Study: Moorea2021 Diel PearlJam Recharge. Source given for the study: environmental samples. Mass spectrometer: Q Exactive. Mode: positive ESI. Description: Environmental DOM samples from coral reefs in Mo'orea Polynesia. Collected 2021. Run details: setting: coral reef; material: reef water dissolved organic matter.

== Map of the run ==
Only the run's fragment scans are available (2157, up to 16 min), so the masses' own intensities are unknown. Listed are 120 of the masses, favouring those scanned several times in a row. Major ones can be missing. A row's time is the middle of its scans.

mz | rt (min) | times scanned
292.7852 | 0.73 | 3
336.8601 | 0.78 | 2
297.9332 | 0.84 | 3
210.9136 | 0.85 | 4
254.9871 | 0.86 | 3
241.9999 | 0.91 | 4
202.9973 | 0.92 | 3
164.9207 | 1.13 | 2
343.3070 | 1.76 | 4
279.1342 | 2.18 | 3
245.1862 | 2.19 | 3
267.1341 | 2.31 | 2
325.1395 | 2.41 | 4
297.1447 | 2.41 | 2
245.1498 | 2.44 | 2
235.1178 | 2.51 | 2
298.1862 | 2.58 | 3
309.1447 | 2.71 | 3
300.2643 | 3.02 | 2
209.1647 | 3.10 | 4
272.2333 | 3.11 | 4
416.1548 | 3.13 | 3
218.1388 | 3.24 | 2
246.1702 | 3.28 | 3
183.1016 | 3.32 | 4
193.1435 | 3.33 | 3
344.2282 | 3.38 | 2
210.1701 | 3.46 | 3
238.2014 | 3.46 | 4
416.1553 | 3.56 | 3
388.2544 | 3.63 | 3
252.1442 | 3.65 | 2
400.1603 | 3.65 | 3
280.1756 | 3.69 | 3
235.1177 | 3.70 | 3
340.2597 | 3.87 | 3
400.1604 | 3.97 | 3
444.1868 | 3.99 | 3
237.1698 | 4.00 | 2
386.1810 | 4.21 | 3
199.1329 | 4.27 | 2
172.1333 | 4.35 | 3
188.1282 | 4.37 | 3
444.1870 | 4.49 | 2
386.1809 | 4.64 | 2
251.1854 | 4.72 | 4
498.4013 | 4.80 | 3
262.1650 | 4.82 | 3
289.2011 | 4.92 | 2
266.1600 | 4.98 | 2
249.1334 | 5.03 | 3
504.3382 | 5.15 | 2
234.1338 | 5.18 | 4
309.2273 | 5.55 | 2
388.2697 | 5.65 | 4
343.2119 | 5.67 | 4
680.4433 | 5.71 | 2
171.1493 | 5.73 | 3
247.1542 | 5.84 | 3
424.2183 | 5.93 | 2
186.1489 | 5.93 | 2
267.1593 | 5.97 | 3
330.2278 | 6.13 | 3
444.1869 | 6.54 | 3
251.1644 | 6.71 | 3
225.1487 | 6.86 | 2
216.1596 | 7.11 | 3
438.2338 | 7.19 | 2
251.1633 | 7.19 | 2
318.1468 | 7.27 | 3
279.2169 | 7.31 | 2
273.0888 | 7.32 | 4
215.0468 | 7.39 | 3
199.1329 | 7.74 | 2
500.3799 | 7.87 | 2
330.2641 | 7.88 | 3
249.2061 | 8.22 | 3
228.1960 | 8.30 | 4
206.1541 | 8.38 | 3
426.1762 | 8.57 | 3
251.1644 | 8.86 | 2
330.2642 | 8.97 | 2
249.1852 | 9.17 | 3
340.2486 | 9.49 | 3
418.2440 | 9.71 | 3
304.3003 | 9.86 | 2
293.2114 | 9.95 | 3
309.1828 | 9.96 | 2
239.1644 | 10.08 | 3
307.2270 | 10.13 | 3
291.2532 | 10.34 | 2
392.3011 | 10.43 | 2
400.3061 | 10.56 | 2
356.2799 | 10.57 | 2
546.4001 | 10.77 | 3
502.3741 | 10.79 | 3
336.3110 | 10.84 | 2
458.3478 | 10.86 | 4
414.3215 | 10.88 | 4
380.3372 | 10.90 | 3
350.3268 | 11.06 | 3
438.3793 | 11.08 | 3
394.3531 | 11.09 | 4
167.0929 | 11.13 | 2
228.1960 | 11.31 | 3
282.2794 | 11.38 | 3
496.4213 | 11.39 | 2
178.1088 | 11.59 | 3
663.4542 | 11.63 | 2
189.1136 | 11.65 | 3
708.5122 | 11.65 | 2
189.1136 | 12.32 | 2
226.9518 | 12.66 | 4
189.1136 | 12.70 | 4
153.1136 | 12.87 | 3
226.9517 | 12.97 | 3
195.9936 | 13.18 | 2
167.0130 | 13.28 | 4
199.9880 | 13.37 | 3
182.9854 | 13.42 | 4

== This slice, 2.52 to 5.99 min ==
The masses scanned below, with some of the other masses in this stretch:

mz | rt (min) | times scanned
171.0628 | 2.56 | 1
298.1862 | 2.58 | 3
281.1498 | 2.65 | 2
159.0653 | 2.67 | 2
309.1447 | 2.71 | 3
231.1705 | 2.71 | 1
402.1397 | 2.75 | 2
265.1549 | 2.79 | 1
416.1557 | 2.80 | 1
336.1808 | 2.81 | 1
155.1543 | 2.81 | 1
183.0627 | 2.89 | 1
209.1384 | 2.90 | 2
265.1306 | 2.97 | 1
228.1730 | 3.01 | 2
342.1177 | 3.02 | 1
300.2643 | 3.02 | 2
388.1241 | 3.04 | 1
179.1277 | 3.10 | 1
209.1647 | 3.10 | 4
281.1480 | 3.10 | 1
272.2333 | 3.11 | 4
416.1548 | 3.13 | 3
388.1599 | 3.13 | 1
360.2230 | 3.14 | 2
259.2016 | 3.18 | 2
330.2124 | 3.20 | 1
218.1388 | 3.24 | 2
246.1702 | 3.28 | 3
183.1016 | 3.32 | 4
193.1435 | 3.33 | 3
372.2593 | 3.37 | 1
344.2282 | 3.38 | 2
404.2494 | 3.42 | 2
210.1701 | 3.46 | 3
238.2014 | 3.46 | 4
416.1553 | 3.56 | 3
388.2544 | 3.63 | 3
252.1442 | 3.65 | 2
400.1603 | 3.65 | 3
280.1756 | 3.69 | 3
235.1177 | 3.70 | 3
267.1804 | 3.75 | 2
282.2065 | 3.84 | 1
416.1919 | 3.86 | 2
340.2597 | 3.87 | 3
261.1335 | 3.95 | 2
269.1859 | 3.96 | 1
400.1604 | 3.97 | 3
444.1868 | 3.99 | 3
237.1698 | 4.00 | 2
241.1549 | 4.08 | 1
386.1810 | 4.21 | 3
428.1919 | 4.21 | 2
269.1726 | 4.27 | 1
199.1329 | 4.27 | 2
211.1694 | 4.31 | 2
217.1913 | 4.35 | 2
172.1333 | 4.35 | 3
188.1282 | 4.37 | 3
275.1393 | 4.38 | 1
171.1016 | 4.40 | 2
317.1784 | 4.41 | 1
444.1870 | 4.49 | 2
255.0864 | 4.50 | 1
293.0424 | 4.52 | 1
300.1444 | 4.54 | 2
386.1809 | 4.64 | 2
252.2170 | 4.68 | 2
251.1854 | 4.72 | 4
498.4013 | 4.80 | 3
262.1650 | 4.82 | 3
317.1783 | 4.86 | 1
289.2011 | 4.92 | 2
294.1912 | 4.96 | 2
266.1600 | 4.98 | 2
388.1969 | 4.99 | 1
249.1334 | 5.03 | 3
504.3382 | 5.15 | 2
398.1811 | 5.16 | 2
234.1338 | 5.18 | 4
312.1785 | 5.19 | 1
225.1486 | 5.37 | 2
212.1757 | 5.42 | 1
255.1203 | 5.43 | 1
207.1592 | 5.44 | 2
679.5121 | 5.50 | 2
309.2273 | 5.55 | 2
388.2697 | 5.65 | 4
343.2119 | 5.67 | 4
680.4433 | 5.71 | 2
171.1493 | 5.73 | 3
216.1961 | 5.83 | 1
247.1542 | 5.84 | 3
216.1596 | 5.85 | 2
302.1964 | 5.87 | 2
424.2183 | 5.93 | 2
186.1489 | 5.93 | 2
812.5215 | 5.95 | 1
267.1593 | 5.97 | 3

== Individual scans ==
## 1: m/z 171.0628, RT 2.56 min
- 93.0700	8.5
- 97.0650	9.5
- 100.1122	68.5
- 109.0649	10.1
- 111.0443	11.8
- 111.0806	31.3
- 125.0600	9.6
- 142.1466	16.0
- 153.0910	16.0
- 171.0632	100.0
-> Ion formula probably C6H12NaO4+. The call may need more than this one scan. Much of the strong signal is not assigned to this ion.

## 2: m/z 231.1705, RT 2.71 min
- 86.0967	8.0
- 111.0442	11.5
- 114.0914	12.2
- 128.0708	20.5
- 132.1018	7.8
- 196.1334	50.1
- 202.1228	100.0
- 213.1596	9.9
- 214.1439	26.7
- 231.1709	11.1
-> C11H23N2O3+; most likely C11H22N2O3 as [M+H]+. No structure assigned.
Fragment ions: m/z 86.0967 C5H12N+; m/z 111.0442 C6H7O2+; m/z 114.0914 C6H12NO+; m/z 128.0708 C6H10NO2+; m/z 132.1018 C6H14NO2+ (loss of C5H9NO); m/z 196.1334 C11H18NO2+ (loss of H2O + NH3); m/z 213.1596 C11H21N2O2+ (loss of H2O); m/z 214.1439 C11H20NO3+ (loss of NH3); m/z 231.1709 C11H23N2O3+ (precursor)

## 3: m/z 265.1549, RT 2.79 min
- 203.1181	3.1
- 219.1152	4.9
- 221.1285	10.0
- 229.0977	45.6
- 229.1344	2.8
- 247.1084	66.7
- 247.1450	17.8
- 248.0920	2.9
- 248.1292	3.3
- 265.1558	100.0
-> The ion is C14H21N2O3+. This scan alone may not settle the call.

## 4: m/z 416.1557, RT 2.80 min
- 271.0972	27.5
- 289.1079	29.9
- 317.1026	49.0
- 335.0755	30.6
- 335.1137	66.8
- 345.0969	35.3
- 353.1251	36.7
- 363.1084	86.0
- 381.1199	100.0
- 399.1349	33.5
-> C18H26NO10+; most likely C18H22O10 as [M+NH4]+. No structure assigned.
Fragment ions: m/z 271.0972 C16H15O4+; m/z 289.1079 C16H17O5+; m/z 317.1026 C17H17O6+; m/z 335.0755 C16H15O8+; m/z 335.1137 C17H19O7+; m/z 345.0969 C18H17O7+; m/z 363.1084 C18H19O8+ (loss of 2 H2O + NH3)

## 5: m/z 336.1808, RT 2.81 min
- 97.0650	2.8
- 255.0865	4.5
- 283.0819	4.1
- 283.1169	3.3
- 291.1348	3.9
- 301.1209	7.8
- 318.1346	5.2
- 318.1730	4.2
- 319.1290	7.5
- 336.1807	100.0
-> Ion formula probably C18H26NO5+.

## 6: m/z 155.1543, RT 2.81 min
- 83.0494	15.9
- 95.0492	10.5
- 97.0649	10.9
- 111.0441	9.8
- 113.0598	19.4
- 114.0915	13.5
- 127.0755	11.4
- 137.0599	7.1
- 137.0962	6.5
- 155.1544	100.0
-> No annotation.

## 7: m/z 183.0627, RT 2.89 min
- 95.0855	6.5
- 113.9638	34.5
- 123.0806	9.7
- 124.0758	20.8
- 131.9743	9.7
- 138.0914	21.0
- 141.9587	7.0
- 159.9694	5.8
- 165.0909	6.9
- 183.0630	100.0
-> Ion formula probably C7H12NaO4+. This scan alone may not settle the call.

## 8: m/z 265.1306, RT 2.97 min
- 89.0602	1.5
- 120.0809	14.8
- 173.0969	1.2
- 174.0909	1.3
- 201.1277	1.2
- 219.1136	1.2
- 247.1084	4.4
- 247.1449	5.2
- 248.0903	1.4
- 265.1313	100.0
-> Small ions: 120.0809 C8H10N+, 89.0602 C4H9O2+. Often a marker: 120.0809 (phenylalanine immonium); isomers are possible.

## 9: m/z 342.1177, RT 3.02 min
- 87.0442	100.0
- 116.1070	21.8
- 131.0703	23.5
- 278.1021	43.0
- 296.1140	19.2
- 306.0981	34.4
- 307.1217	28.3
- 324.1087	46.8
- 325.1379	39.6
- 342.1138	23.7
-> Ranked ion formulas (unconfirmed): C15H20NO8+ 0.83. Top candidate: [M+H]+ of C15H19NO8. Under C15H20NO8+: peaks explained: 324.1087 C15H18NO7+, 306.0981 C15H16NO6+, 296.1140 C14H18NO6+, 278.1021 C14H16NO5+, 131.0703 C6H11O3+, 116.1070 C6H14NO+, 87.0442 C4H7O2+. Losses from the precursor: CH2O2 + H2O to 278.1021.

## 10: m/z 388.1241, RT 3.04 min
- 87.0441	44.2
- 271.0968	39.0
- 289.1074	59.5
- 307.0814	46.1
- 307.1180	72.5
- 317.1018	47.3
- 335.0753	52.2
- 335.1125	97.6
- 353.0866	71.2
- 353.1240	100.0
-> C16H22NO10+; most likely C16H18O10 as [M+NH4]+. No structure assigned.

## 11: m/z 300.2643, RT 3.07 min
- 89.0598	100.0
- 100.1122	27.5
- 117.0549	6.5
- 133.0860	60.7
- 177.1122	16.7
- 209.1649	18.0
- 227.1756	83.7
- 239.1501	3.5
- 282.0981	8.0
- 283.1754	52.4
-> Small ions: 100.1122 C6H14N+, 89.0598 C4H9O2+. Often a marker: 89.0598 (polyethylene glycol unit); isomers are possible.

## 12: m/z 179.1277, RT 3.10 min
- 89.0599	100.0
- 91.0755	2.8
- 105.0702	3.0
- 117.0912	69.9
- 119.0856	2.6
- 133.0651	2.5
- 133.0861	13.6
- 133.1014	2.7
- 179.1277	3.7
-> Tentatively 2-[2-(2-Ethoxyethoxy)ethoxy]ethanol, CCOCCOCCOCCO or a related isomer (C8H18O4, [M+H]+). Likely class: Organooxygen compounds.
Ranked candidates for C8H18O4 [M+H]+: 2-[2-(2-Ethoxyethoxy)ethoxy]ethanol, CCOCCOCCOCCO (28%); something else (72%)
Fragment ions: m/z 89.0599 C4H9O2+ (loss of C4H10O2); m/z 117.0912 C6H13O2+ (loss of C2H6O2); m/z 133.0861 C6H13O3+ (loss of C2H6O); m/z 179.1277 C8H19O4+ (precursor)

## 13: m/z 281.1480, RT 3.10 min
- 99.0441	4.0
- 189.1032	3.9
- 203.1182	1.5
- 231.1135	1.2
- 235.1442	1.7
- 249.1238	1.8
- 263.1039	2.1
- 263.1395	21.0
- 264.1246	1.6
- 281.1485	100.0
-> Ion formula probably C12H22N2NaO4+. This scan alone may not settle the call.

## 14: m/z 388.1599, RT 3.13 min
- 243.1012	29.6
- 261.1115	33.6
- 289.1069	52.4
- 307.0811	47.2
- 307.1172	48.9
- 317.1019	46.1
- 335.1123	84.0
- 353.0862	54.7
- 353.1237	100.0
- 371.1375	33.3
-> Losses from the precursor: H2O + NH3 to 353.1237.

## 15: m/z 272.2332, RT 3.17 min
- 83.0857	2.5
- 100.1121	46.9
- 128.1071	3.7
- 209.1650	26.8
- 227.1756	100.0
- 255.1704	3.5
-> Ion formula probably C14H30N3O2+. This scan alone may not settle the call.
Fragment ions: m/z 100.1121 C6H14N+; m/z 209.1650 C12H21N2O+; m/z 227.1756 C12H23N2O2+ (loss of C2H7N)

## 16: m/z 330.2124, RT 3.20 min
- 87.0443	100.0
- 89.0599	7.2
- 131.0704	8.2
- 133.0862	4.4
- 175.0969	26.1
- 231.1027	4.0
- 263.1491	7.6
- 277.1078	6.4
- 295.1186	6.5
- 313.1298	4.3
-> Small ions: 89.0599 C4H9O2+, 87.0443 C4H7O2+.

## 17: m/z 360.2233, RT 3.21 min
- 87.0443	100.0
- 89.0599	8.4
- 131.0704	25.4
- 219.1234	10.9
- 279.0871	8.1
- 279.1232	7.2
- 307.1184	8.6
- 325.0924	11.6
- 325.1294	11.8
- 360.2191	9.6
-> Ion formula probably C14H34NO9+. This ion alone may not settle the call.
Fragment ions: m/z 87.0443 C4H7O2+; m/z 89.0599 C4H9O2+; m/z 131.0704 C6H11O3+; m/z 360.2191 C14H34NO9+ (precursor)

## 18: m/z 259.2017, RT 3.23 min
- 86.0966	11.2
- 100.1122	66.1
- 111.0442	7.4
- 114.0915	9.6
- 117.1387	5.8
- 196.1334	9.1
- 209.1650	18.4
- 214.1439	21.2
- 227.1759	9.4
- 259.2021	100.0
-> Tentatively 7-(6-aminohexylamino)-7-oxoheptanoic acid, NCCCCCCNC(=O)CCCCCC(=O)O or a related isomer (C13H26N2O3, [M+H]+). Likely class: Fatty Acyls.
Ranked candidates for C13H26N2O3 [M+H]+: 7-(6-aminohexylamino)-7-oxoheptanoic acid, NCCCCCCNC(=O)CCCCCC(=O)O (22%); something else (78%)
Fragment ions: m/z 86.0966 C5H12N+; m/z 100.1122 C6H14N+; m/z 111.0442 C6H7O2+; m/z 114.0915 C6H12NO+; m/z 117.1387 C6H17N2+; m/z 196.1334 C11H18NO2+; m/z 209.1650 C12H21N2O+; m/z 214.1439 C11H20NO3+ (loss of C2H7N); m/z 227.1759 C12H23N2O2+ (loss of CH4O); m/z 259.2021 C13H27N2O3+ (precursor)

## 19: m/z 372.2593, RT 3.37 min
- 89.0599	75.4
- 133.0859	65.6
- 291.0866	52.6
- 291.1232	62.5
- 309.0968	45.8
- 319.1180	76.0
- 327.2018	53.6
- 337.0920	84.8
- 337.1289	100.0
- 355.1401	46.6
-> The ion is C16H38NO8+. Much of the strong signal is not assigned to this ion.

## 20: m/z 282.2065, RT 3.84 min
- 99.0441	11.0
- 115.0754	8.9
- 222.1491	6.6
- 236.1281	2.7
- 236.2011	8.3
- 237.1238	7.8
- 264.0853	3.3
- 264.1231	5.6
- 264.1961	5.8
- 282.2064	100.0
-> Ion formula probably C16H28NO3+.
Fragment ions: m/z 99.0441 C5H7O2+; m/z 115.0754 C6H11O2+; m/z 222.1491 C13H20NO2+ (loss of C3H8O); m/z 236.2011 C15H26NO+ (loss of CH2O2); m/z 264.1961 C16H26NO2+ (loss of H2O); m/z 282.2064 C16H28NO3+ (precursor)

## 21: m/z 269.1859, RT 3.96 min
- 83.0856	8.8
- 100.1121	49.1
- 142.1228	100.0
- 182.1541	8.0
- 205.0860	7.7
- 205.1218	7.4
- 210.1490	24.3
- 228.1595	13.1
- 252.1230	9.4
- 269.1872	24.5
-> Ion formula probably C14H25N2O3+. This scan alone may not settle the call.
Fragment ions: m/z 83.0856 C6H11+; m/z 100.1121 C6H14N+; m/z 142.1228 C8H16NO+; m/z 182.1541 C11H20NO+ (loss of C3H5NO2); m/z 205.1218 C13H17O2+; m/z 210.1490 C12H20NO2+ (loss of C2H5NO); m/z 228.1595 C12H22NO3+ (loss of C2H3N); m/z 269.1872 C14H25N2O3+ (precursor)

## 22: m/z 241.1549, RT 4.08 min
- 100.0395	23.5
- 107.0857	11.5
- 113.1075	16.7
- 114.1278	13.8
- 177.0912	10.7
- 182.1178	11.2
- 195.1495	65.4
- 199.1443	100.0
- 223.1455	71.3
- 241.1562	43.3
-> C12H21N2O3+; most likely C12H20N2O3 as [M+H]+. No structure assigned.
Fragment ions: m/z 100.0395 C4H6NO2+; m/z 107.0857 C8H11+; m/z 113.1075 C6H13N2+; m/z 114.1278 C7H16N+; m/z 177.0912 C11H13O2+; m/z 182.1178 C10H16NO2+ (loss of C2H5NO); m/z 195.1495 C11H19N2O+ (loss of CH2O2); m/z 199.1443 C10H19N2O2+ (loss of C2H2O); m/z 241.1562 C12H21N2O3+ (precursor)

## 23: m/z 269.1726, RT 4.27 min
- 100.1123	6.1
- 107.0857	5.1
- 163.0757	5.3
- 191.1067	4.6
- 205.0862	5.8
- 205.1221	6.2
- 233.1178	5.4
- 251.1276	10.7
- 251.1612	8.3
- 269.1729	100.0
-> Losses from the precursor: H2O to 251.1612. Small ions: 100.1123 C6H14N+.

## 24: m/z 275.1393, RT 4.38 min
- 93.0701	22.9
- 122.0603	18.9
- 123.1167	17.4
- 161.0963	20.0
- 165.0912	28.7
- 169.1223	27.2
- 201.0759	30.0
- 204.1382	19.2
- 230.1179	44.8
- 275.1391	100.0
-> Ion formula probably C15H19N2O3+.
Fragment ions: m/z 93.0701 C7H9+; m/z 122.0603 C7H8NO+; m/z 123.1167 C9H15+; m/z 161.0963 C11H13O+; m/z 165.0912 C10H13O2+; m/z 204.1382 C13H18NO+ (loss of C2HNO2); m/z 230.1179 C14H16NO2+ (loss of CH3NO); m/z 275.1391 C15H19N2O3+ (precursor)

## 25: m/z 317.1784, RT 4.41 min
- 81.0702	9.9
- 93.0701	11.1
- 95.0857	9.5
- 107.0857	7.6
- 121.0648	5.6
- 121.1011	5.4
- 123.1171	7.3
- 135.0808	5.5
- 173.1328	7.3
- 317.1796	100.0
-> Ion formula probably C16H29O4S+. This ion alone may not settle the call.
Fragment ions: m/z 81.0702 C6H9+; m/z 93.0701 C7H9+; m/z 95.0857 C7H11+; m/z 107.0857 C8H11+; m/z 121.0648 C8H9O+; m/z 121.1011 C9H13+; m/z 123.1171 C9H15+; m/z 135.0808 C9H11O+; m/z 173.1328 C13H17+; m/z 317.1796 C16H29O4S+ (precursor)

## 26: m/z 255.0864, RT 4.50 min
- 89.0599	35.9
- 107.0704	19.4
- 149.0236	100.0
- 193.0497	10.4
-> [M+H]+ of C12H14O6; best candidate, uncertain: 2-[2-(2-hydroxyethoxy)ethoxycarbonyl]benzoic acid, O=C(O)c1ccccc1C(=O)OCCOCCO. Likely class: Benzene and substituted derivatives.
Ranked candidates for C12H14O6 [M+H]+: 2-[2-(2-hydroxyethoxy)ethoxycarbonyl]benzoic acid, O=C(O)c1ccccc1C(=O)OCCOCCO (57%); bis(2-hydroxyethyl) benzene-1,2-dicarboxylate, O=C(OCCO)c1ccccc1C(=O)OCCO (5%); something else (38%)
Fragment ions: m/z 89.0599 C4H9O2+; m/z 107.0704 C4H11O3+; m/z 149.0236 C8H5O3+; m/z 193.0497 C10H9O4+ (loss of C2H6O2)

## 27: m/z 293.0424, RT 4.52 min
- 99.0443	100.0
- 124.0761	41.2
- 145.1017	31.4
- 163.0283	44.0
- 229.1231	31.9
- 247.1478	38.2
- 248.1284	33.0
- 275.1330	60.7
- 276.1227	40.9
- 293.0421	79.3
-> Appears at about the same time as scan 26, and together they fit one molecule, C12H14O6, as [M+H]+ there and [M+K]+ here. The ion is then C12H14KO6+.

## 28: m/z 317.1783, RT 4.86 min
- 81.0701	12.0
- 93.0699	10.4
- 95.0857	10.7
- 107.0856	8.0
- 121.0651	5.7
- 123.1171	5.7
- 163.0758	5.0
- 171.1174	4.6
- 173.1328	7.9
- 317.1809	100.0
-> Ranked ion formulas (unconfirmed): C16H29O4S+ 0.73; C19H26ClN2+ 0.27. Top candidate: [M+H]+ of C16H28O4S. Under C16H29O4S+: peaks explained: 173.1328 C13H17+, 171.1174 C13H15+, 163.0758 C10H11O2+, 123.1171 C9H15+, 121.0651 C8H9O+, 107.0856 C8H11+, 95.0857 C7H11+, 93.0699 C7H9+, 81.0701 C6H9+.

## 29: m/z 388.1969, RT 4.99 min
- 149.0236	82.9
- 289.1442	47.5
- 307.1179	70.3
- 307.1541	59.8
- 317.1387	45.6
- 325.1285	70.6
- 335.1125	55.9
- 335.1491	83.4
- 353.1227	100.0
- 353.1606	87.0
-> C18H30NO8+; most likely C18H26O8 as [M+NH4]+. No structure assigned.
Fragment ions: m/z 149.0236 C8H5O3+; m/z 289.1442 C17H21O4+; m/z 307.1179 C16H19O6+; m/z 307.1541 C17H23O5+; m/z 317.1387 C18H21O5+; m/z 325.1285 C16H21O7+; m/z 335.1491 C18H23O6+ (loss of 2 H2O + NH3); m/z 353.1606 C18H25O7+ (loss of H2O + NH3)

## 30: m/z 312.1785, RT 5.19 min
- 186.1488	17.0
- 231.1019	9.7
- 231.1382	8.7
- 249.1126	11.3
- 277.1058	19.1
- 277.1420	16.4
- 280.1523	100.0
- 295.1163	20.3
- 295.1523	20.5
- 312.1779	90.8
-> Losses from the precursor: NH3 to 295.1523, CH4O to 280.1523, H2O + NH3 to 277.1420.

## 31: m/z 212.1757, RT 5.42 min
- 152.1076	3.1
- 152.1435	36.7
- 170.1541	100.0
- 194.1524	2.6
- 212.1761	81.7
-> C11H22N3O+; most likely C11H21N3O as [M+H]+. No structure assigned.
Fragment ions: m/z 152.1435 C10H18N+ (loss of CH4N2O); m/z 170.1541 C10H20NO+ (loss of CH2N2); m/z 212.1761 C11H22N3O+ (precursor)

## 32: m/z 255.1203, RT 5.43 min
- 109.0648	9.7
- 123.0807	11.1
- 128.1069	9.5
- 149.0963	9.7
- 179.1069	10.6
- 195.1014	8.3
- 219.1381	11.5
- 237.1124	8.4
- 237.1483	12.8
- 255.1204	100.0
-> C11H20NaO5+; most likely C11H20O5 as [M+Na]+. No structure assigned. This ion alone may not settle the call.
Fragment ions: m/z 109.0648 C7H9O+; m/z 123.0807 C8H11O+; m/z 149.0963 C10H13O+; m/z 179.1069 C11H15O2+; m/z 195.1014 C11H15O3+; m/z 255.1204 C11H20NaO5+ (precursor)

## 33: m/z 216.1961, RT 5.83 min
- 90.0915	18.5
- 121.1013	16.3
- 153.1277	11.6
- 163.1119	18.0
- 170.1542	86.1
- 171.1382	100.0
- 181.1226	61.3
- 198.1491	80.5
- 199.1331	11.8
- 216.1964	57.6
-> The ion is C12H26NO2+.
Fragment ions: m/z 90.0915 C4H12NO+; m/z 121.1013 C9H13+; m/z 153.1277 C10H17O+; m/z 170.1542 C10H20NO+ (loss of C2H6O); m/z 171.1382 C10H19O2+ (loss of C2H7N); m/z 216.1964 C12H26NO2+ (precursor)

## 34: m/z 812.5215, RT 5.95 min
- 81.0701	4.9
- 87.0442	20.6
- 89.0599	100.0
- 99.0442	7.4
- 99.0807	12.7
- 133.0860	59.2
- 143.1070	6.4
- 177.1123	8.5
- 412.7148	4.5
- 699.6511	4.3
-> C36H78NO18+; most likely C36H74O18 as [M+NH4]+. No structure assigned. Likely class: Organooxygen compounds.
Fragment ions: m/z 81.0701 C6H9+; m/z 87.0442 C4H7O2+; m/z 89.0599 C4H9O2+; m/z 99.0442 C5H7O2+; m/z 99.0807 C6H11O+; m/z 133.0860 C6H13O3+; m/z 143.1070 C8H15O2+; m/z 177.1123 C8H17O4+

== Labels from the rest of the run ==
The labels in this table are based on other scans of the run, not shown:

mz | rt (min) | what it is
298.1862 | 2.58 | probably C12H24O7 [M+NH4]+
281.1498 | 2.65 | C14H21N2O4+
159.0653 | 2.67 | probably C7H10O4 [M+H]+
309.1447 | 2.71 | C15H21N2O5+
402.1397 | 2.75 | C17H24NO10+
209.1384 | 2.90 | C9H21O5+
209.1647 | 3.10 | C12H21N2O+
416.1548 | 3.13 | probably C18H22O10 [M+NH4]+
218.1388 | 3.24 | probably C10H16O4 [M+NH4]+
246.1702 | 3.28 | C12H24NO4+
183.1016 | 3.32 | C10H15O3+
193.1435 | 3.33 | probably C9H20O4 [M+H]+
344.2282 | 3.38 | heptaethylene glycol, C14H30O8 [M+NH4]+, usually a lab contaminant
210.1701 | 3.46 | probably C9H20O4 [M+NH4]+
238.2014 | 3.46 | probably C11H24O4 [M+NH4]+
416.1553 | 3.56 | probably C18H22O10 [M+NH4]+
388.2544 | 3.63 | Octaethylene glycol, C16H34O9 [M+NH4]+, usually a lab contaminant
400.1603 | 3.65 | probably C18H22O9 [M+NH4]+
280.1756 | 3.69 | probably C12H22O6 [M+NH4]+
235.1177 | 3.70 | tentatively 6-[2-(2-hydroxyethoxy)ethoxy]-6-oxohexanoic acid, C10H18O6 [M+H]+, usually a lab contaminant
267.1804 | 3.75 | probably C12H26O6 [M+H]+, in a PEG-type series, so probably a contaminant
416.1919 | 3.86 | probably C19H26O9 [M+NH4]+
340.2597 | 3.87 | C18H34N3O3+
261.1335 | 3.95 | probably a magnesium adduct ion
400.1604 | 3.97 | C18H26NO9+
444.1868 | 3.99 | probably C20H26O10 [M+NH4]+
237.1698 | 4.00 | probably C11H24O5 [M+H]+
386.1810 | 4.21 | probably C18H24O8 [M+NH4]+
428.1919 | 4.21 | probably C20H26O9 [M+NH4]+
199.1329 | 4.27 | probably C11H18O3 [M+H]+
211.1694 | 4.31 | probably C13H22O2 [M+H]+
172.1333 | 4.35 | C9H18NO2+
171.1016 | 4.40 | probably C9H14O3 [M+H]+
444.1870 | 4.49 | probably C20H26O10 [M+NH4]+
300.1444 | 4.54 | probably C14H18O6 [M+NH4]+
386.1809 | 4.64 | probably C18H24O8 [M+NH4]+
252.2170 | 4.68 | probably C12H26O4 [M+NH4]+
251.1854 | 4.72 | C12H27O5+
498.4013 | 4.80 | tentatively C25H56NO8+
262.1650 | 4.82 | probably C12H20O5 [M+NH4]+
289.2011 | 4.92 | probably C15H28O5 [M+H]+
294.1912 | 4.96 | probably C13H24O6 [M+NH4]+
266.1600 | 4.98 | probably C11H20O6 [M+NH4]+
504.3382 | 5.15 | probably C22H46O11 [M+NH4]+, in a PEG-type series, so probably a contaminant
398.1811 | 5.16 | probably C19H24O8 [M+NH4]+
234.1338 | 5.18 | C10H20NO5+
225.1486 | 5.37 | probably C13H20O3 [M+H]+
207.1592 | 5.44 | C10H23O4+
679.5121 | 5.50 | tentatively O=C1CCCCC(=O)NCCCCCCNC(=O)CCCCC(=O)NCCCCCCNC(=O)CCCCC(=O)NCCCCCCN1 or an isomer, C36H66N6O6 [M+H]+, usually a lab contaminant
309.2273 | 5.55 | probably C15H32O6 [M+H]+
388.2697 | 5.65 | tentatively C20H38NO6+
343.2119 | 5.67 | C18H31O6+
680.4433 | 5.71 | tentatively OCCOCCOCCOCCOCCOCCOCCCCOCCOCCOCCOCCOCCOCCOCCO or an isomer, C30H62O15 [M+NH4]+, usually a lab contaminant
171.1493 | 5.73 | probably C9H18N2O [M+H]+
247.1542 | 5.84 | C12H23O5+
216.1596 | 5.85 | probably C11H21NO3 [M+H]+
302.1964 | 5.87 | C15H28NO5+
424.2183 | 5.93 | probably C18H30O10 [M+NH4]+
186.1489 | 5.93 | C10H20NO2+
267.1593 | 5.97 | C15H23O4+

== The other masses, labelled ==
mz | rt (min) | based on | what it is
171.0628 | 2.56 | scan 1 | tentatively C6H12NaO4+ (the spectrum may be mixed)
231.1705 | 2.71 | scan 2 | probably C11H22N2O3 [M+H]+
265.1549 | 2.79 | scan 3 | probably C14H21N2O3+
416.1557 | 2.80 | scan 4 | probably C18H22O10 [M+NH4]+
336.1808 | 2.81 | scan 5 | tentatively C18H26NO5+
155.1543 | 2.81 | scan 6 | unassigned
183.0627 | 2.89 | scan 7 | tentatively C7H12NaO4+
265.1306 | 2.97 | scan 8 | unassigned
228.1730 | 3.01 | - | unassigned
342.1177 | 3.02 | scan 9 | unassigned
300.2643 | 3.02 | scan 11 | unassigned
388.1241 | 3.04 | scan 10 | probably C16H18O10 [M+NH4]+
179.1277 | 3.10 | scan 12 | tentatively 2-[2-(2-Ethoxyethoxy)ethoxy]ethanol or an isomer, C8H18O4 [M+H]+, usually a lab contaminant
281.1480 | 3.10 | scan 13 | tentatively C12H22N2NaO4+
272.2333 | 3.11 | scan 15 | tentatively C14H30N3O2+
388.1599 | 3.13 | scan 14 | unassigned
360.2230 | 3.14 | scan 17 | tentatively C14H34NO9+
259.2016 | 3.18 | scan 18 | tentatively 7-(6-aminohexylamino)-7-oxoheptanoic acid or an isomer, C13H26N2O3 [M+H]+, usually a lab contaminant
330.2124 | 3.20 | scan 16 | unassigned
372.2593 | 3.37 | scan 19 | probably C16H38NO8+ (the spectrum may be mixed)
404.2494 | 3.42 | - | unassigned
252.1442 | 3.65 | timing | probably [M+NH4]+ of the molecule that gives 235.1177 (C10H18O6), usually a lab contaminant
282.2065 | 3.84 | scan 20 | tentatively C16H28NO3+
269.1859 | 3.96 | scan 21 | tentatively C14H25N2O3+
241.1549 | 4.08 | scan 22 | probably C12H20N2O3 [M+H]+
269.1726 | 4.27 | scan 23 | unassigned
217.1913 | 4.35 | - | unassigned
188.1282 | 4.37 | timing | probably [M+NH4]+ of the molecule that gives 171.1016 (C9H14O3)
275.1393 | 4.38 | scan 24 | tentatively C15H19N2O3+
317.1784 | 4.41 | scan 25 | tentatively C16H29O4S+
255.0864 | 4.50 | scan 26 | tentatively 2-[2-(2-hydroxyethoxy)ethoxycarbonyl]benzoic acid, C12H14O6 [M+H]+, usually a lab contaminant
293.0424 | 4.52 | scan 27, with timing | probably [M+K]+ of the molecule that gives 255.0864 (C12H14O6), usually a lab contaminant
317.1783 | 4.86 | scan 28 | unassigned
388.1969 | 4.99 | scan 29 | probably C18H26O8 [M+NH4]+
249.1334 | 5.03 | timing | probably [M+H]+ of the molecule that gives 266.1600 (C11H20O6)
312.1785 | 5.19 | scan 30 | unassigned
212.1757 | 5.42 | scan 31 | probably C11H21N3O [M+H]+
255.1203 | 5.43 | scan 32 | probably C11H20O5 [M+Na]+
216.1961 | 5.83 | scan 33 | C12H26NO2+
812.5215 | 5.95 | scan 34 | probably C36H74O18 [M+NH4]+, in a PEG-type series, so probably a contaminant

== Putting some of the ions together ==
- At 3.70 min, 2 masses probably come from one molecule, tentatively 6-[2-(2-hydroxyethoxy)ethoxy]-6-oxohexanoic acid (C10H18O6), usually a lab contaminant: 235.1177 [M+H]+ and 252.1442 [M+NH4]+.
- At 4.40 min, 2 masses probably come from one molecule, C9H14O3: 171.1016 [M+H]+ and 188.1282 [M+NH4]+.
- At 4.50 min, 2 masses probably come from one molecule, tentatively 2-[2-(2-hydroxyethoxy)ethoxycarbonyl]benzoic acid (C12H14O6), usually a lab contaminant: 255.0864 [M+H]+ and 293.0424 [M+K]+.
- At 4.98 min, 2 masses probably come from one molecule, C11H20O6: 266.1600 [M+NH4]+ and 249.1334 [M+H]+.